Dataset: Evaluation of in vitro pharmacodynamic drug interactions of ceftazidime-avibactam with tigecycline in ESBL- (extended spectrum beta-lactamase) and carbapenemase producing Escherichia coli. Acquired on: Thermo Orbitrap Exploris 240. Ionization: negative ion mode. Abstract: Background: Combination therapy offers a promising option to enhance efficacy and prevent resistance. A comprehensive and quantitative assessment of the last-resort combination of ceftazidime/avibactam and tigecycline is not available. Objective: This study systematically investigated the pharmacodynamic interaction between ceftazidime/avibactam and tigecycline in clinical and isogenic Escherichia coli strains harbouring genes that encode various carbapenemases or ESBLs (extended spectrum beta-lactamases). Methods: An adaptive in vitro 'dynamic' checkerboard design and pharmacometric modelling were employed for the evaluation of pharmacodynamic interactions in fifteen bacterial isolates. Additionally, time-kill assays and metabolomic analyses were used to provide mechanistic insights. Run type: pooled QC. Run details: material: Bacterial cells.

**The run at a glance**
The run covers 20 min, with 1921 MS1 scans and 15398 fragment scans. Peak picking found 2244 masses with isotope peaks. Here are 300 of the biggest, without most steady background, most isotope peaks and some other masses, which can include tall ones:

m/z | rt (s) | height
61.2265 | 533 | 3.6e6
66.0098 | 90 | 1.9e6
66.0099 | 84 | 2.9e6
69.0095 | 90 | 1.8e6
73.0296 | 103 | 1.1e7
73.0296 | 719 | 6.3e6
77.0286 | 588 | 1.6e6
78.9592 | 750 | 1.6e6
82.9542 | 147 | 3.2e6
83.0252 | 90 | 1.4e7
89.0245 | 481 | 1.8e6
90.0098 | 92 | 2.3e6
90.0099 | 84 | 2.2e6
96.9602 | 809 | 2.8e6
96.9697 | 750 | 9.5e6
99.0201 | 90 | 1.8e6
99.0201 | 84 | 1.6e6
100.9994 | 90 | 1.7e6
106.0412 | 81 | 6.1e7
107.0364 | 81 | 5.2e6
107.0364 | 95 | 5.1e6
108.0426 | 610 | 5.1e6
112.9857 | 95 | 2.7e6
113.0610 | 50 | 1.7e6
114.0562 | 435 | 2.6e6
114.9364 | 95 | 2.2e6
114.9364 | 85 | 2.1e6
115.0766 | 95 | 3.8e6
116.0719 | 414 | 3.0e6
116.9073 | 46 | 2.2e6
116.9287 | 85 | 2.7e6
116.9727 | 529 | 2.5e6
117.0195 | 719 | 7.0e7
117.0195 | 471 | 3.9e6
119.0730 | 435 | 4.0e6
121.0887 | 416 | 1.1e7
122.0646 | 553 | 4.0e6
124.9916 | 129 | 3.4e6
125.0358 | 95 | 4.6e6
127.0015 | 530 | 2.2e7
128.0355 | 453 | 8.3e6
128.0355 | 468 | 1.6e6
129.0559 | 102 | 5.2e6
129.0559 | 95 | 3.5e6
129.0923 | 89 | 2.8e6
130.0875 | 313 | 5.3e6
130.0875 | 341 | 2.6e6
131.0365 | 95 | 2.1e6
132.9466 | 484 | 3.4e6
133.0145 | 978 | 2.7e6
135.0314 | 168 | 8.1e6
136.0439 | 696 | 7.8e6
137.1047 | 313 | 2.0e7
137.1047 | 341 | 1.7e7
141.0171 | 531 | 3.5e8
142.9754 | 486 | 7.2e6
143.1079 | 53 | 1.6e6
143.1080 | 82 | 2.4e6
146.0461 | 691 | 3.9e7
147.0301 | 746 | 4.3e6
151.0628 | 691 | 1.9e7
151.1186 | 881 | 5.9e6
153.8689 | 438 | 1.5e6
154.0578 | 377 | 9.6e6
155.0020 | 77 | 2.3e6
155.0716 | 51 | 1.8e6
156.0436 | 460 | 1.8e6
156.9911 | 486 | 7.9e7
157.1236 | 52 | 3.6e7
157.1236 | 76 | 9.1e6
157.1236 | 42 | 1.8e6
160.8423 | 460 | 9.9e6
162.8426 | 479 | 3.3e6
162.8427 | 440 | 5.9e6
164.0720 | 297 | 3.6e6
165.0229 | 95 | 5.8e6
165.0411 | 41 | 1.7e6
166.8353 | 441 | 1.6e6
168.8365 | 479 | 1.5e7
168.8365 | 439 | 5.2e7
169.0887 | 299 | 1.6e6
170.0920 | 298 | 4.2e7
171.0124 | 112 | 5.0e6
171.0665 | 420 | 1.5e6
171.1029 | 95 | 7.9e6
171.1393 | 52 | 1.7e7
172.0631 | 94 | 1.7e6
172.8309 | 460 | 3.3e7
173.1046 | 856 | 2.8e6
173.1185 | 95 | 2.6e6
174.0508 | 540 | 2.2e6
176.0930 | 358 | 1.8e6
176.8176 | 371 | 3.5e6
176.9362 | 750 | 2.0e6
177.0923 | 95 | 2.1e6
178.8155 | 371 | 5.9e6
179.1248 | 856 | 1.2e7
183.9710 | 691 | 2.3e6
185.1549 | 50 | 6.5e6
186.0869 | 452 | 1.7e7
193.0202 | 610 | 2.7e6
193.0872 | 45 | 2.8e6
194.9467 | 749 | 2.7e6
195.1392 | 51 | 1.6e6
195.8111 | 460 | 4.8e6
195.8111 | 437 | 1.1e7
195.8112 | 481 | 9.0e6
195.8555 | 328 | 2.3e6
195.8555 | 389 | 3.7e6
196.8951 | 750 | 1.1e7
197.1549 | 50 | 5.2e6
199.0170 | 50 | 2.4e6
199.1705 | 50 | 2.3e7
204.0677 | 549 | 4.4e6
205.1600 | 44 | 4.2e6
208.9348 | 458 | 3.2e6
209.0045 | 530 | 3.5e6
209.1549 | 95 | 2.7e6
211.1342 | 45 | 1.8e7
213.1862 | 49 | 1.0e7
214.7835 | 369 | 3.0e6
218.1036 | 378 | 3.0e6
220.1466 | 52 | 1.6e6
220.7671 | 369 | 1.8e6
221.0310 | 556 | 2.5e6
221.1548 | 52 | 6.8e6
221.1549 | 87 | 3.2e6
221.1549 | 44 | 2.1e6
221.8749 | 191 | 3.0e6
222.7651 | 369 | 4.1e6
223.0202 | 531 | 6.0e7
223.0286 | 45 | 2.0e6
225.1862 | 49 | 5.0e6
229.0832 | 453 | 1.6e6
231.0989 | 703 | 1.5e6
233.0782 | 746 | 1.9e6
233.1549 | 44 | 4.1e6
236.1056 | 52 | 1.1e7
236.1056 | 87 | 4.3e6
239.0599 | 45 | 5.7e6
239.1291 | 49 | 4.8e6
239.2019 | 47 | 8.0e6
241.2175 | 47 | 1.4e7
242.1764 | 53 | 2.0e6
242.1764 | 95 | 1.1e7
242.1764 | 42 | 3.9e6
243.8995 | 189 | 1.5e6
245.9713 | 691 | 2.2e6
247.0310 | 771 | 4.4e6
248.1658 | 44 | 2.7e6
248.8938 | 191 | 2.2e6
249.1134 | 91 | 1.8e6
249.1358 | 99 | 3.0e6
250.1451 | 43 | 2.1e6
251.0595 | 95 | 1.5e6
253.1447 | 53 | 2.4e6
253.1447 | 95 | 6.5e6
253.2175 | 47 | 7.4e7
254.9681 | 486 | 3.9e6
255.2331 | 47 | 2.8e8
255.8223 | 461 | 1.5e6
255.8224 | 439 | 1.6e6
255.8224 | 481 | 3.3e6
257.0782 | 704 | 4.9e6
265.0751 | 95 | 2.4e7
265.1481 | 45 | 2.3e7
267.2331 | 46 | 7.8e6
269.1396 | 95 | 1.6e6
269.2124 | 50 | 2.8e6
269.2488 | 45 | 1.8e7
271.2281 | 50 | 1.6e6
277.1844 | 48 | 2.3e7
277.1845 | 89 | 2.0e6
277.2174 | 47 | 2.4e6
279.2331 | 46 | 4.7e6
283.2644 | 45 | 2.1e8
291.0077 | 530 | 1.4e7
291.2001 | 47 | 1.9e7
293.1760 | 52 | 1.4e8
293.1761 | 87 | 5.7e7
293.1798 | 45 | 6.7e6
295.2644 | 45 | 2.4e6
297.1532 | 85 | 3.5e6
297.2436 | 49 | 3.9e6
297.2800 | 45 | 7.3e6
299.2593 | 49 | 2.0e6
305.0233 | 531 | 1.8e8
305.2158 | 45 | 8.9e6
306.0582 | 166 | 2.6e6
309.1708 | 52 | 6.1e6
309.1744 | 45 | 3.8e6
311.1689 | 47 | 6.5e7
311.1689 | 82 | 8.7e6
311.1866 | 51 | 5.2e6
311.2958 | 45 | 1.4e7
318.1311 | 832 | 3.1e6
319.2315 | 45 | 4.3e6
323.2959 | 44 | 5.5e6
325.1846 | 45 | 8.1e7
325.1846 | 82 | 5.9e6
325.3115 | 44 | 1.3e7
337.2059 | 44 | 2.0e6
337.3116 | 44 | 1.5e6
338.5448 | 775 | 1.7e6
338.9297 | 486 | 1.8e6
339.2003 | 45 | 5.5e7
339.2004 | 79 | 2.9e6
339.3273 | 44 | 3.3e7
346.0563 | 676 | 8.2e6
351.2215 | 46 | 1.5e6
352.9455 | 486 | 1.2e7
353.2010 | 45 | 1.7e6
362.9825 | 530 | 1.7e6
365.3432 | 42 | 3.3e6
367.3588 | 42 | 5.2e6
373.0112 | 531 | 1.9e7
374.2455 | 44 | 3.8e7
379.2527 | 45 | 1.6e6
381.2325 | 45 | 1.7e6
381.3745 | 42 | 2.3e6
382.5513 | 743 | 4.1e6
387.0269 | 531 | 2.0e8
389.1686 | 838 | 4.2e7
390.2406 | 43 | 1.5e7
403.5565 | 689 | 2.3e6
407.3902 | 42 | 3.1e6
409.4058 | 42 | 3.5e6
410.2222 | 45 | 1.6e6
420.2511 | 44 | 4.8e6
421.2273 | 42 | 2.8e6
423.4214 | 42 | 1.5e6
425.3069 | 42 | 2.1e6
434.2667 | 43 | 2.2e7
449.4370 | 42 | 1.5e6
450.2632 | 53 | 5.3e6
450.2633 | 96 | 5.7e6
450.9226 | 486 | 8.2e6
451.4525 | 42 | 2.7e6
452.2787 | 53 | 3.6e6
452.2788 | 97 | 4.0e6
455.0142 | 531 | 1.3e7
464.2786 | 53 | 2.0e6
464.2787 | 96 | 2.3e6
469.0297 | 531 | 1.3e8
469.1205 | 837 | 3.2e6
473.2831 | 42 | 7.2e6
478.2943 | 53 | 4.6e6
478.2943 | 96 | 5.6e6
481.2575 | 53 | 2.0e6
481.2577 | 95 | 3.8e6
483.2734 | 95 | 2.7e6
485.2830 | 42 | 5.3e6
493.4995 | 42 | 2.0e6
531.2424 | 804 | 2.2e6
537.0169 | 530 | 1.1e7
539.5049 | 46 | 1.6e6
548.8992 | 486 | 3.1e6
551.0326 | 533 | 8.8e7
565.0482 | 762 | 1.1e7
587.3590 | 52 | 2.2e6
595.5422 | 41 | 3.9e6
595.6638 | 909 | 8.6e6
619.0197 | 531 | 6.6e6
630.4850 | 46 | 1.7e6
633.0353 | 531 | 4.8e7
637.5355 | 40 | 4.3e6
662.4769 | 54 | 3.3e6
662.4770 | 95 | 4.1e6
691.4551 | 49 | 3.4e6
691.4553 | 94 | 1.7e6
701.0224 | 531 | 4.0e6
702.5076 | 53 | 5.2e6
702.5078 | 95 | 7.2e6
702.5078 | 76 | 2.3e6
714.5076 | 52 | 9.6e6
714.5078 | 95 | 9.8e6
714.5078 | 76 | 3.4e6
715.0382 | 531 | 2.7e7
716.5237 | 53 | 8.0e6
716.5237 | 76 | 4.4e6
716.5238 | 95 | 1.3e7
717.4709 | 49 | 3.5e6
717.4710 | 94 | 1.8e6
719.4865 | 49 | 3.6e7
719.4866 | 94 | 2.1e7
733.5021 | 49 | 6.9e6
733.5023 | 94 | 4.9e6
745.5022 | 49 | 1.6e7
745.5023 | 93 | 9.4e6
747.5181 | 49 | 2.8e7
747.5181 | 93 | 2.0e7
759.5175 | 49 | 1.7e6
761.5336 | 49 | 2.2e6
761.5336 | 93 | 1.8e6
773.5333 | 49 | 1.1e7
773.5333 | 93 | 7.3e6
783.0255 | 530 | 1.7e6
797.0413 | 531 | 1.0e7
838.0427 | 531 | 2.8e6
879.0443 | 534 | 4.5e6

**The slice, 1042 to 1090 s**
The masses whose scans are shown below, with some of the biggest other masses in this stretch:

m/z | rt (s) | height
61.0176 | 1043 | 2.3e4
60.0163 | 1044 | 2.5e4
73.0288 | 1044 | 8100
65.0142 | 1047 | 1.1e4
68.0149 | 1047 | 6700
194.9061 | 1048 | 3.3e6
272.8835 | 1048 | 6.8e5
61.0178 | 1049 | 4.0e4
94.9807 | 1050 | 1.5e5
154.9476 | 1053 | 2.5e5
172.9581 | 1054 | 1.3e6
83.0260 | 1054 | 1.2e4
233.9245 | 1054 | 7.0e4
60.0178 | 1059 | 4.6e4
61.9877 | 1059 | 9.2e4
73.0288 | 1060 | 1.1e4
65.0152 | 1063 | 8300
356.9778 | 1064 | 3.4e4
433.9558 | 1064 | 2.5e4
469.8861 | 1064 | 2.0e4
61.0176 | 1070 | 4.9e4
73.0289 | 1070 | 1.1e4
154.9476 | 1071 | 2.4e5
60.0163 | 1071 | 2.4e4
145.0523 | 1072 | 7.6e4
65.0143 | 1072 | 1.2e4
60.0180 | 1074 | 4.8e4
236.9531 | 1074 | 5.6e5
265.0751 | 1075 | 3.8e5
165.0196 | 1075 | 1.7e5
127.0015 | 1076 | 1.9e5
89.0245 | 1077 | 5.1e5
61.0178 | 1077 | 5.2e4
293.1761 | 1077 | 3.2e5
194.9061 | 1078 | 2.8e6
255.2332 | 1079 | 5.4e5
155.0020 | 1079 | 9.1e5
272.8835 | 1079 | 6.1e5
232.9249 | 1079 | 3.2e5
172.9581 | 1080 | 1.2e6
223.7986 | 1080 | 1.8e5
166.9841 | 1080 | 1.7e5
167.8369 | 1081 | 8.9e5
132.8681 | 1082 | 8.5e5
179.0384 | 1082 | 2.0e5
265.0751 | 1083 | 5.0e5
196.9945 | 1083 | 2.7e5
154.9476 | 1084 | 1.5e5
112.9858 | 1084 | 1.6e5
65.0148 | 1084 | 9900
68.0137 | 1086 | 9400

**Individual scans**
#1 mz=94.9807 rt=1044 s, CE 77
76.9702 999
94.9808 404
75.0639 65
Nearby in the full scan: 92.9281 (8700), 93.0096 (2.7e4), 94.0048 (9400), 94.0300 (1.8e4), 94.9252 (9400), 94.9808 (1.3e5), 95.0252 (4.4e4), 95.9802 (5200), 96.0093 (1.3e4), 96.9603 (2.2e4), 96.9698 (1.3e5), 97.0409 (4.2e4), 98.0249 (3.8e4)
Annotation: CH3O3S-; most likely CH4O3S as [M-H]-. No structure assigned. A better scan would help confirm this.
Ranked candidates for CH4O3S [M-H]-: 0.29 Methanesulfonic acid, CS(=O)(=O)O; 0.05 C=S(=O)(O)O; 0.03 hydroxymethanesulfinic acid, O=S(O)CO; 0.63 not listed
Assigned peaks: 94.9808 = precursor; 76.9702 = CHO2S- loss of H2O

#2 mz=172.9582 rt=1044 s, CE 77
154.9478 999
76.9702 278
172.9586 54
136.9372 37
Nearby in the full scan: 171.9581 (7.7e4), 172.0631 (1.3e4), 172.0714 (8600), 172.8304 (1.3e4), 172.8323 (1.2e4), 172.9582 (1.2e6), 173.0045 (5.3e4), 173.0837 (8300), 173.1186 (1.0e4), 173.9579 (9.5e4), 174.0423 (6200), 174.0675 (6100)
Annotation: Ion formula probably C2H5O5S2-. This ion alone may not settle the call.
Assigned peaks: 172.9586 = precursor; 154.9478 = C2H3O4S2- loss of H2O; 76.9702 = CHO2S- loss of CH4O3S

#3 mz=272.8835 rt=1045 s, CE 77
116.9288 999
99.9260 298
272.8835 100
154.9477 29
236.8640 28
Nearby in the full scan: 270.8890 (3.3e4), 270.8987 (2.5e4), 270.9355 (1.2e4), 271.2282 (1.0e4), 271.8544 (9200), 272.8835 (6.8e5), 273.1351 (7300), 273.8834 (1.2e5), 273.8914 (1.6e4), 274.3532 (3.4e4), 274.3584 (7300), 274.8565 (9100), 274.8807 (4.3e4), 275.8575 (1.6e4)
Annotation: Reads as inorganic or metal-containing ion. A better scan would help confirm this.

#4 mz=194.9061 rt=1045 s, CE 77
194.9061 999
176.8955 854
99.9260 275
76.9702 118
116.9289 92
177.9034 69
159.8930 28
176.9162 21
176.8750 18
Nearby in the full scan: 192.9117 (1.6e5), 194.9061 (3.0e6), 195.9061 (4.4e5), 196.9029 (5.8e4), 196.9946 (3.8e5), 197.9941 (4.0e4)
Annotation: Reads as inorganic or metal-containing ion.

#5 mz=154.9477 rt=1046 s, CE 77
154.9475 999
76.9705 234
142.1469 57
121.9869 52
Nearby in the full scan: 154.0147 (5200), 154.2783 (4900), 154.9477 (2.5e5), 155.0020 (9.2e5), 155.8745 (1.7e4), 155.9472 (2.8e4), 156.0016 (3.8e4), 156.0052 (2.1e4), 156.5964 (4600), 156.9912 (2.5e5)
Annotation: Ion formula probably C2H3O4S2-. The spectrum may be mixed.
Assigned peaks: 154.9475 = precursor; 76.9705 = CHO2S- loss of CH2O2S

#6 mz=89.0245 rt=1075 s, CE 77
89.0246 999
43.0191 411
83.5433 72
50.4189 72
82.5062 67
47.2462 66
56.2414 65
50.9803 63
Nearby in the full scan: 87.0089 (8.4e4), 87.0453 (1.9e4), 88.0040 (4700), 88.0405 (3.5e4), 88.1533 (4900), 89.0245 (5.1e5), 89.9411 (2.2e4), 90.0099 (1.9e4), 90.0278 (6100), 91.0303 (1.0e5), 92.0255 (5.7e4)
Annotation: Ion formula C3H5O3-; adduct and structure open. A better scan would help confirm this.
Assigned peaks: 89.0246 = precursor; 43.0191 = C2H3O- loss of CH2O2

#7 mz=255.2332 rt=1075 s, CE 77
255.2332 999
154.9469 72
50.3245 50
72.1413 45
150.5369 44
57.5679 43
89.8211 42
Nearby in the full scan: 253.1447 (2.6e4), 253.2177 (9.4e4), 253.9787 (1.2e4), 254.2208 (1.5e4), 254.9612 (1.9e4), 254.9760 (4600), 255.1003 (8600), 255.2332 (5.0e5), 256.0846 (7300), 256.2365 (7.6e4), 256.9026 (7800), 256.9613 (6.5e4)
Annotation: Ion formula C16H31O2-; adduct and structure open. A better scan would help confirm this.

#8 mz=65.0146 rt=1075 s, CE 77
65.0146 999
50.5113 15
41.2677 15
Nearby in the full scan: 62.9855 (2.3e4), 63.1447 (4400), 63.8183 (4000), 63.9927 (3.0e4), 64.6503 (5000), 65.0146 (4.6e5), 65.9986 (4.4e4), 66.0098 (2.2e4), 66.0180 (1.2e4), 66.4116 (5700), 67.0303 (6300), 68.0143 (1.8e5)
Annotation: Ion formula C3HN2-; adduct and structure open. A better scan would help confirm this.

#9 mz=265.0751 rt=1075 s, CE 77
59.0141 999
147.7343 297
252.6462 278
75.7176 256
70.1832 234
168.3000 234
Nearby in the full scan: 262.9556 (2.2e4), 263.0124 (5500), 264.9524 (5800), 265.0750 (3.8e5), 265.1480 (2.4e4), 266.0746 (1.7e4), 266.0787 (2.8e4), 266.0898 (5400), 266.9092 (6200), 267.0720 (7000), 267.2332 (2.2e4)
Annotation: Ion formula C10H17O6S-; adduct and structure open. A better scan would help confirm this. Some main peaks are unassigned, so the spectrum may be mixed.

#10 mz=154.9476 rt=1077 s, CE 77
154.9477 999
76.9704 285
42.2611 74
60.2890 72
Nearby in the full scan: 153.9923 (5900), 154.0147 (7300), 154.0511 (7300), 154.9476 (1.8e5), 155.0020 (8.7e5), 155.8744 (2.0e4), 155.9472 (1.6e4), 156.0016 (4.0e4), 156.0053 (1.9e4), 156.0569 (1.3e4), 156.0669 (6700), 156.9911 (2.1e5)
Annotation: Ion formula probably C2H3O4S2-. A better scan would help confirm this. The spectrum may be mixed.
Assigned peaks: 154.9477 = precursor; 76.9704 = CHO2S- loss of CH2O2S

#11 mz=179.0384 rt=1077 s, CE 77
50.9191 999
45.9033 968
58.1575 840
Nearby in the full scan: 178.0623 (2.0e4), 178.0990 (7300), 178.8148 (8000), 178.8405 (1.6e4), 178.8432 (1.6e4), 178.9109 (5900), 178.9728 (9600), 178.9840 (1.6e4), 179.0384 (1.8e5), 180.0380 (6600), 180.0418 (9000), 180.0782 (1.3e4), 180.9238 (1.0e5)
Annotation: Ion formula probably C6H11O4S-. This ion alone may not settle the call. Some main peaks are unassigned, so the spectrum may be mixed.

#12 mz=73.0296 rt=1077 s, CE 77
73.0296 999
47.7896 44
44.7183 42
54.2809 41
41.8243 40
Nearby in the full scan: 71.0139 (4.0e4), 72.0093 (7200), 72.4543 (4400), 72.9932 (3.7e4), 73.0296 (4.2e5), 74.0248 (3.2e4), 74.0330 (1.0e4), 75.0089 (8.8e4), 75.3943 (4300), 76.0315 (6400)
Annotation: Ion formula probably C3H5O2-. A better scan would help confirm this.

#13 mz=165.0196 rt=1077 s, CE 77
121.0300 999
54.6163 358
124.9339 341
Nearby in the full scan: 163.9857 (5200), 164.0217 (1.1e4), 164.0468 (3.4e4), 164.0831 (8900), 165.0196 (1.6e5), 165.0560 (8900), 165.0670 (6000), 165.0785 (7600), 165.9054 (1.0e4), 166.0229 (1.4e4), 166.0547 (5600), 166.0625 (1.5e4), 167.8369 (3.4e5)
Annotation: C8H5O4-; most likely C8H6O4 as [M-H]-. No structure assigned. A better scan would help confirm this.
Assigned peaks: 121.0300 = C7H5O2- loss of CO2

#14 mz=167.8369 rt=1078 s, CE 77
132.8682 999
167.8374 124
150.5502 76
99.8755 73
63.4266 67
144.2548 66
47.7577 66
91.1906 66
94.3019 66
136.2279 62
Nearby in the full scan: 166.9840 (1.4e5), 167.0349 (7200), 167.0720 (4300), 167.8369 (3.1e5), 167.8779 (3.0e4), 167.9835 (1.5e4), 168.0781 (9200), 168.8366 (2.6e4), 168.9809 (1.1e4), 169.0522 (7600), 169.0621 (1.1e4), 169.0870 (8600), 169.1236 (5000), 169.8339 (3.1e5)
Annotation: Reads as inorganic or metal-containing ion. A better scan would help confirm this.

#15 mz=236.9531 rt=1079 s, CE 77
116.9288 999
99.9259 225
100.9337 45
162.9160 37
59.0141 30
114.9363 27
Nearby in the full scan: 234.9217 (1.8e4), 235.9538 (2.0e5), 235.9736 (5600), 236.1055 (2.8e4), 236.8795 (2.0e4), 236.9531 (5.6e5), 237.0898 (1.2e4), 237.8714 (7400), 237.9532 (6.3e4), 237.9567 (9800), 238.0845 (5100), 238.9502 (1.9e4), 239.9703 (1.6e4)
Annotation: Reads as inorganic or metal-containing ion. A better scan would help confirm this.

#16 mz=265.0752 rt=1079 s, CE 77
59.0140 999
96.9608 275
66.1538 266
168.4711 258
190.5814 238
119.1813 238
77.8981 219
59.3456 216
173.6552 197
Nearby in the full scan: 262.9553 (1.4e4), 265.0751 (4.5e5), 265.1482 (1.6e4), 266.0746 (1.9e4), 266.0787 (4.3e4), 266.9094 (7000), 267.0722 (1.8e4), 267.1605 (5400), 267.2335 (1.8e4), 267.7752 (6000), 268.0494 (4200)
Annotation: Ion formula probably C10H17O6S-. Some main peaks are unassigned, so the spectrum may be mixed.

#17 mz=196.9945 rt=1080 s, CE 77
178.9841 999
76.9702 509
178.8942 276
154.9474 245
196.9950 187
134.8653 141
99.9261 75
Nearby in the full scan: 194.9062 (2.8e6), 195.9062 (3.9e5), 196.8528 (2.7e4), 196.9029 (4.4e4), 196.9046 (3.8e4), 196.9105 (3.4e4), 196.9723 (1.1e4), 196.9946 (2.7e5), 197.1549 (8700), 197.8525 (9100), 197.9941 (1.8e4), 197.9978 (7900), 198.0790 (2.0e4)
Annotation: Reads as inorganic or metal-containing ion.

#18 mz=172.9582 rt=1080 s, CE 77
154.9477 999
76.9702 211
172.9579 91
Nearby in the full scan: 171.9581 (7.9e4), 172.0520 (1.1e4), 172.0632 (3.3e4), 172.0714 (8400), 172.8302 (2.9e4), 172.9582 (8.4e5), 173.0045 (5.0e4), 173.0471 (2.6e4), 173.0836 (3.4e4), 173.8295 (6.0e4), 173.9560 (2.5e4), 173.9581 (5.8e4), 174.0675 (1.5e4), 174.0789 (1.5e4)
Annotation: Ion formula probably C2H5O5S2-. A better scan would help confirm this.
Assigned peaks: 172.9579 = precursor; 154.9477 = C2H3O4S2- loss of H2O; 76.9702 = CHO2S- loss of CH4O3S

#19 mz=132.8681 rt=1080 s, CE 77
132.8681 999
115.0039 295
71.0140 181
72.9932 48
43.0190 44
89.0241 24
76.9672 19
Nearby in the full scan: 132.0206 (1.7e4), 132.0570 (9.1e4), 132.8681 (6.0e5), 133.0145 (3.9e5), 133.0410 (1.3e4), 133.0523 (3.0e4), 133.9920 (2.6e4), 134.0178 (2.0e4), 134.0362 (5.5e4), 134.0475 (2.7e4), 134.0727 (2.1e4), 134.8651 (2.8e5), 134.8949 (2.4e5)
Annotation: Unassigned.

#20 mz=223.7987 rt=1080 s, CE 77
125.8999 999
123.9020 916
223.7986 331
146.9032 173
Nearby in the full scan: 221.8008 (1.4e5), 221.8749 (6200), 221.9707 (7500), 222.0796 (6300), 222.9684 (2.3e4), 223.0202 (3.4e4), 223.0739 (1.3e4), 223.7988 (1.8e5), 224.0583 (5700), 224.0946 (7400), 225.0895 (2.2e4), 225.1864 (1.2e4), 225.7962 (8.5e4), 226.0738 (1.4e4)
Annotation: Reads as inorganic or metal-containing ion. A better scan would help confirm this.

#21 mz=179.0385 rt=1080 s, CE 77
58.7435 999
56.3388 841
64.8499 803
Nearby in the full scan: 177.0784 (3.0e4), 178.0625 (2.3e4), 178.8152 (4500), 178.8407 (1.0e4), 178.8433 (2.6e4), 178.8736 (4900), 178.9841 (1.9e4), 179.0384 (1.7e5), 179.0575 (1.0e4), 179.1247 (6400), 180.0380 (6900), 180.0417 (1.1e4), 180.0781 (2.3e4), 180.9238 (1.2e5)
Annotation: Ion formula probably C6H11O4S-. A better scan would help confirm this. Some main peaks are unassigned, so the spectrum may be mixed.

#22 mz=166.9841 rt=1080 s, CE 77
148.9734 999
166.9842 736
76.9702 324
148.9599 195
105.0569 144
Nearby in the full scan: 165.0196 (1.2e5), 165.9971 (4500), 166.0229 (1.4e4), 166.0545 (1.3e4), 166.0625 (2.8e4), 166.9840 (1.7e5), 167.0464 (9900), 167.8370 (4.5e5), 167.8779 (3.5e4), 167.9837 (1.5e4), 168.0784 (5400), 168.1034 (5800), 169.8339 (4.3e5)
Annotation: Ion formula probably C4H7O3S2-. A better scan would help confirm this.
Assigned peaks: 166.9842 = precursor; 148.9734 = C4H5O2S2- loss of H2O; 76.9702 = CHO2S- loss of C3H6OS

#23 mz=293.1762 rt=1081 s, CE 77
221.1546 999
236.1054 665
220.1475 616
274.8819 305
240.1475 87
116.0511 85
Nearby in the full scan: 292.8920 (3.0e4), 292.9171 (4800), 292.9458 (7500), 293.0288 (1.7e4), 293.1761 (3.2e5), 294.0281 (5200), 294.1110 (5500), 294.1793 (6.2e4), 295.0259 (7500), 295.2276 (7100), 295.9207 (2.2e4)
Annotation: Ranked ion formulas (unconfirmed): C17H25O4-, score 0.88.

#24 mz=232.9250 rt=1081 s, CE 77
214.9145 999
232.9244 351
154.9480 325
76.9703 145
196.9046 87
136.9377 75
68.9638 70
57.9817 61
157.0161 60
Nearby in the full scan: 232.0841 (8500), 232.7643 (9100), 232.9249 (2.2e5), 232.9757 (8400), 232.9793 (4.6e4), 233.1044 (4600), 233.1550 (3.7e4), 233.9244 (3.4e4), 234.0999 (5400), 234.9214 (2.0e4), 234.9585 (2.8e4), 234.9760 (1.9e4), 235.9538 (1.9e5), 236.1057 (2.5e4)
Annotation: Reads as inorganic or metal-containing ion.

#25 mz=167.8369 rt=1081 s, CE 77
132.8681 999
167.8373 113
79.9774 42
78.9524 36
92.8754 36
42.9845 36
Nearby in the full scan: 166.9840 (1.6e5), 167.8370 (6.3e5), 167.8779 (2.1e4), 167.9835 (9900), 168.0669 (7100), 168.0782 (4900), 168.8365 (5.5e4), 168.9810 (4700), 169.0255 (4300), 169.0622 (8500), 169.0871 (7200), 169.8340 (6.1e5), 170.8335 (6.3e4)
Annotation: Reads as inorganic or metal-containing ion. A better scan would help confirm this.

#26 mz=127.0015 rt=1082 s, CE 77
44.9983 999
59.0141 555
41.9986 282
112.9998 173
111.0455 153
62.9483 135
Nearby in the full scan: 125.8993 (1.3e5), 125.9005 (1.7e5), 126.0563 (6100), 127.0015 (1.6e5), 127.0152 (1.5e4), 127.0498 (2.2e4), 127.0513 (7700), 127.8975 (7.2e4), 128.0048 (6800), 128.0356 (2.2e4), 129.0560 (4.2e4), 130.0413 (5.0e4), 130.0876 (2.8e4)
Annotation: Reads as salt cluster ion (C3H4O4Na-).

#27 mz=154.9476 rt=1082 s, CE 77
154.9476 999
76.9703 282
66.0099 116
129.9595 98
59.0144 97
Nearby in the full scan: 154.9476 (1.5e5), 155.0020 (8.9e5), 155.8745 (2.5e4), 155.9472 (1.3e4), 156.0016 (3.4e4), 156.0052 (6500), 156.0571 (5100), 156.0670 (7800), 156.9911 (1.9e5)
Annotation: Ion formula probably C2H3O4S2-. A better scan would help confirm this. The spectrum may be mixed.
Assigned peaks: 154.9476 = precursor; 76.9703 = CHO2S- loss of CH2O2S; 59.0144 = C2H3O2- loss of O2S2

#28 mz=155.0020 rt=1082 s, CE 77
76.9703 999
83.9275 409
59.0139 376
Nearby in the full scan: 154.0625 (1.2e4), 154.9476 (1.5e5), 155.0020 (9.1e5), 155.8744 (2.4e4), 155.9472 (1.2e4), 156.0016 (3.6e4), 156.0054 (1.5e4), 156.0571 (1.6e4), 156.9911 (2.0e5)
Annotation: Ion formula probably C3H7O5S-.
Ranked candidates for C3H8O5S [M-H]-: 0.14 methyl 2,2-dihydroxyethanesulfonate, COS(=O)(=O)CC(O)O; 0.86 not listed
Assigned peaks: 76.9703 = CHO2S- loss of C2H6O3; 59.0139 = C2H3O2- loss of CH4O3S

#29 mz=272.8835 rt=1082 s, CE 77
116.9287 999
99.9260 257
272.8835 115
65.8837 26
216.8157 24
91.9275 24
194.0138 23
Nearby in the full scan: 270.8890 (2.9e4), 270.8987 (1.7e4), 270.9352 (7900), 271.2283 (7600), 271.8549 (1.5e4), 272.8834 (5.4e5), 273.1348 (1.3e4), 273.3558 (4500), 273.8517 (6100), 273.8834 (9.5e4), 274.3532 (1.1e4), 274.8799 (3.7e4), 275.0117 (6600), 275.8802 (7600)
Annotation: Reads as inorganic or metal-containing ion.

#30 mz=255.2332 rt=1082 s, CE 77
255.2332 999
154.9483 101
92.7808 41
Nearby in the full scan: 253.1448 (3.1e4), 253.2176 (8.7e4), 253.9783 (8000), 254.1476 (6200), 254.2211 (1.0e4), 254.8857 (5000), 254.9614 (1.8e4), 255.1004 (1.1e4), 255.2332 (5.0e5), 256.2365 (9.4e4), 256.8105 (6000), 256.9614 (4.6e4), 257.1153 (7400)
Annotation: Ion formula C16H31O2-; adduct and structure open. A better scan would help confirm this.

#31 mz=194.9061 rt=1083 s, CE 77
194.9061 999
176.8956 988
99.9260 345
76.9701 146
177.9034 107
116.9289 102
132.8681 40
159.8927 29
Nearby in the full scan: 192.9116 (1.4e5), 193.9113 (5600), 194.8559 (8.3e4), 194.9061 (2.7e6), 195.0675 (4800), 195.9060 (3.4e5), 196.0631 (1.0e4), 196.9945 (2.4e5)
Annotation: Reads as inorganic or metal-containing ion.

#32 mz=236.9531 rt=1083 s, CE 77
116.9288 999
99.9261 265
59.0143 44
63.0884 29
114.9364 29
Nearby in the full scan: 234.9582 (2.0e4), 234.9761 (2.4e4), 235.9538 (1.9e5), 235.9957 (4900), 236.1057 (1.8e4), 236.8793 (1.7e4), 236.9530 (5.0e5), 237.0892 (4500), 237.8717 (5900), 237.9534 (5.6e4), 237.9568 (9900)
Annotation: Reads as inorganic or metal-containing ion. A better scan would help confirm this.

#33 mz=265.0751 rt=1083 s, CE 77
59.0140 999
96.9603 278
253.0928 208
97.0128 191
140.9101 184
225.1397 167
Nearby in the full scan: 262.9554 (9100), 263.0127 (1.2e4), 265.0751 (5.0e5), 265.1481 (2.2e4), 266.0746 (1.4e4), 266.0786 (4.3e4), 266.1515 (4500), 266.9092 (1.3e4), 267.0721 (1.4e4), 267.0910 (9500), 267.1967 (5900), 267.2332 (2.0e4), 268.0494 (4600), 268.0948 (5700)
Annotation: Ion formula probably C10H17O6S-.
Assigned peaks: 97.0128 = C5H5S- loss of C5H12O6; 96.9603 = HO4S- loss of C10H16O2; 59.0140 = C2H3O2-

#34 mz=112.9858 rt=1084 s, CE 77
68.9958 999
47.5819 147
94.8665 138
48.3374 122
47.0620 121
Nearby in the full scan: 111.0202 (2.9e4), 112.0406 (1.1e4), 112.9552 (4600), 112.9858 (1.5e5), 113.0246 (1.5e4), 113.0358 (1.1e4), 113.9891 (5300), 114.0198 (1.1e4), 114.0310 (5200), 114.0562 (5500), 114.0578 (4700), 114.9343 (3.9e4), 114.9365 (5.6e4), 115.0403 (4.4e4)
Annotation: Ion formula C2F3O2-; adduct and structure open. Likely class: Carboxylic acids and derivatives.
Assigned peaks: 68.9958 = CF3- loss of CO2

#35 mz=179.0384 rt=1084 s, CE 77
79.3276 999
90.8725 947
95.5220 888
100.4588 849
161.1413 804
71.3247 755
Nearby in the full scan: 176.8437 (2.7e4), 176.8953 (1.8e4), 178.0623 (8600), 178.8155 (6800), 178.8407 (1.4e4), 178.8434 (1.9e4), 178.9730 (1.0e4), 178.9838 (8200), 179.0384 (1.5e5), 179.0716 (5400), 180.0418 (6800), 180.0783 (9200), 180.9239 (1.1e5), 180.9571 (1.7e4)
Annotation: Ion formula probably C6H11O4S-. A better scan would help confirm this. Some main peaks are unassigned, so the spectrum may be mixed.

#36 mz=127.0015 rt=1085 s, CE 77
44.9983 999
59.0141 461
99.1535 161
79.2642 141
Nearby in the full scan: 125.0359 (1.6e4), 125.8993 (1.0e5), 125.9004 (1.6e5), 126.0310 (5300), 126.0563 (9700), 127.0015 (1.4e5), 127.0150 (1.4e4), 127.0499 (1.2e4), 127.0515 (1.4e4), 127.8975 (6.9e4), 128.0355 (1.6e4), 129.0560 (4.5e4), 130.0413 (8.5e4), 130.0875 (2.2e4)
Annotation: Reads as salt cluster ion (C3H4O4Na-).

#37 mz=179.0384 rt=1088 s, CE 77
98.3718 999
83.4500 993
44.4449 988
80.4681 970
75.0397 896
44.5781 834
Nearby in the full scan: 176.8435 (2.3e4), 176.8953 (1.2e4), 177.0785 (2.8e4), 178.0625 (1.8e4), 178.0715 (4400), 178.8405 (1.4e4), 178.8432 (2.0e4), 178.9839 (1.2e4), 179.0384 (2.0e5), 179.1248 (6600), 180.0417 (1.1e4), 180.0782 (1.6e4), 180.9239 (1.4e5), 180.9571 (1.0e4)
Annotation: Ion formula probably C6H11O4S-. A better scan would help confirm this. Some main peaks are unassigned, so the spectrum may be mixed.

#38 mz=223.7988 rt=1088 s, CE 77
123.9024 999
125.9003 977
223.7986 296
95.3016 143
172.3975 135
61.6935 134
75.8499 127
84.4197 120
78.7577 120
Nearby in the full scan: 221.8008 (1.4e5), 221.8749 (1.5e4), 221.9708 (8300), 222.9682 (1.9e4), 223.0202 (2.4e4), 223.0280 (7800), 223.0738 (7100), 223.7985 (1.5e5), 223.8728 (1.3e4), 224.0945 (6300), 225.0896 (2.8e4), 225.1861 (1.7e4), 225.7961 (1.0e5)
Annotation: Reads as inorganic or metal-containing ion. A better scan would help confirm this.

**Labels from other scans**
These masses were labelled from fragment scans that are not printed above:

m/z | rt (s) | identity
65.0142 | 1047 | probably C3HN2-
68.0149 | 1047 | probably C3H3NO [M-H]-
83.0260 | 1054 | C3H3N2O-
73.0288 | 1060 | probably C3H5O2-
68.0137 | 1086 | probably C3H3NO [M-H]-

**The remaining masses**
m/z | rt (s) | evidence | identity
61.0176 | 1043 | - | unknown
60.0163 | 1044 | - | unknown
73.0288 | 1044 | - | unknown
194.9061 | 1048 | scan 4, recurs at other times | probably an inorganic or metal-containing ion (perhaps background, or a peak's tail)
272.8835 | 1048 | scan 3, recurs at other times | probably an inorganic or metal-containing ion (perhaps background, or a peak's tail)
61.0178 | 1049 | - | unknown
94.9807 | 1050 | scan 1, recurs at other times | probably CH4O3S [M-H]- (perhaps background, or a peak's tail)
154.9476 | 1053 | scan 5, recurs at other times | tentatively C2H3O4S2- (the spectrum may be mixed) (perhaps background, or a peak's tail)
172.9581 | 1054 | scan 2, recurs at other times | tentatively C2H5O5S2- (perhaps background, or a peak's tail)
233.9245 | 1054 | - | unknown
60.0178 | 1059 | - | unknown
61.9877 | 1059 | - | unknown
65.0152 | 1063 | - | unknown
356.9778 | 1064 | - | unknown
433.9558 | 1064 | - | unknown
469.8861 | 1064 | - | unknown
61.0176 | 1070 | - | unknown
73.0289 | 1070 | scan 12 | tentatively C3H5O2-
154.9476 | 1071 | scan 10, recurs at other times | tentatively C2H3O4S2- (the spectrum may be mixed) (perhaps background, or a peak's tail)
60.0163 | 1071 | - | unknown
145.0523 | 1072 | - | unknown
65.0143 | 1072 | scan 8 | probably C3HN2-
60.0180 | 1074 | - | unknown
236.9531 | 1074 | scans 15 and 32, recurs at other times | probably an inorganic or metal-containing ion (perhaps background, or a peak's tail)
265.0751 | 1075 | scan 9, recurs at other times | probably C10H17O6S- (the spectrum may be mixed) (perhaps background, or a peak's tail)
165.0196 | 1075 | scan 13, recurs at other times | probably C8H6O4 [M-H]- (perhaps background, or a peak's tail)
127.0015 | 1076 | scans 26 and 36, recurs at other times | probably a salt cluster ion (perhaps background, or a peak's tail)
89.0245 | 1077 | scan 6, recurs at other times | probably C3H5O3- (perhaps background, or a peak's tail)
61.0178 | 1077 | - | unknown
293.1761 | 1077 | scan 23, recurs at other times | unknown (perhaps background, or a peak's tail)
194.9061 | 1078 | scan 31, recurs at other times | probably an inorganic or metal-containing ion (perhaps background, or a peak's tail)
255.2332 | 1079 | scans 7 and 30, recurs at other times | probably C16H31O2- (perhaps background, or a peak's tail)
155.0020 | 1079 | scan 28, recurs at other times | tentatively C3H7O5S- (perhaps background, or a peak's tail)
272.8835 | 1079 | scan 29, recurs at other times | probably an inorganic or metal-containing ion (perhaps background, or a peak's tail)
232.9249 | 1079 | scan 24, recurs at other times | probably an inorganic or metal-containing ion (perhaps background, or a peak's tail)
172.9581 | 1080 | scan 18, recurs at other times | tentatively C2H5O5S2- (perhaps background, or a peak's tail)
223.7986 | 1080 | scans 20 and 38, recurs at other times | probably an inorganic or metal-containing ion (perhaps background, or a peak's tail)
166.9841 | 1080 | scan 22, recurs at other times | tentatively C4H7O3S2- (perhaps background, or a peak's tail)
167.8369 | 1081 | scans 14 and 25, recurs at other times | probably an inorganic or metal-containing ion (perhaps background, or a peak's tail)
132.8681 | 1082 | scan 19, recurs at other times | unknown (perhaps background, or a peak's tail)
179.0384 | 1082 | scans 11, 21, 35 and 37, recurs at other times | tentatively C6H11O4S- (the spectrum may be mixed) (perhaps background, or a peak's tail)
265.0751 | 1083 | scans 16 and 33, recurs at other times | tentatively C10H17O6S- (the spectrum may be mixed) (perhaps background, or a peak's tail)
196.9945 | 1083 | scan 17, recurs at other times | probably an inorganic or metal-containing ion (perhaps background, or a peak's tail)
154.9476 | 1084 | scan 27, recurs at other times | tentatively C2H3O4S2- (the spectrum may be mixed) (perhaps background, or a peak's tail)
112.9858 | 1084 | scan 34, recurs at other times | C2F3O2- (perhaps background, or a peak's tail)
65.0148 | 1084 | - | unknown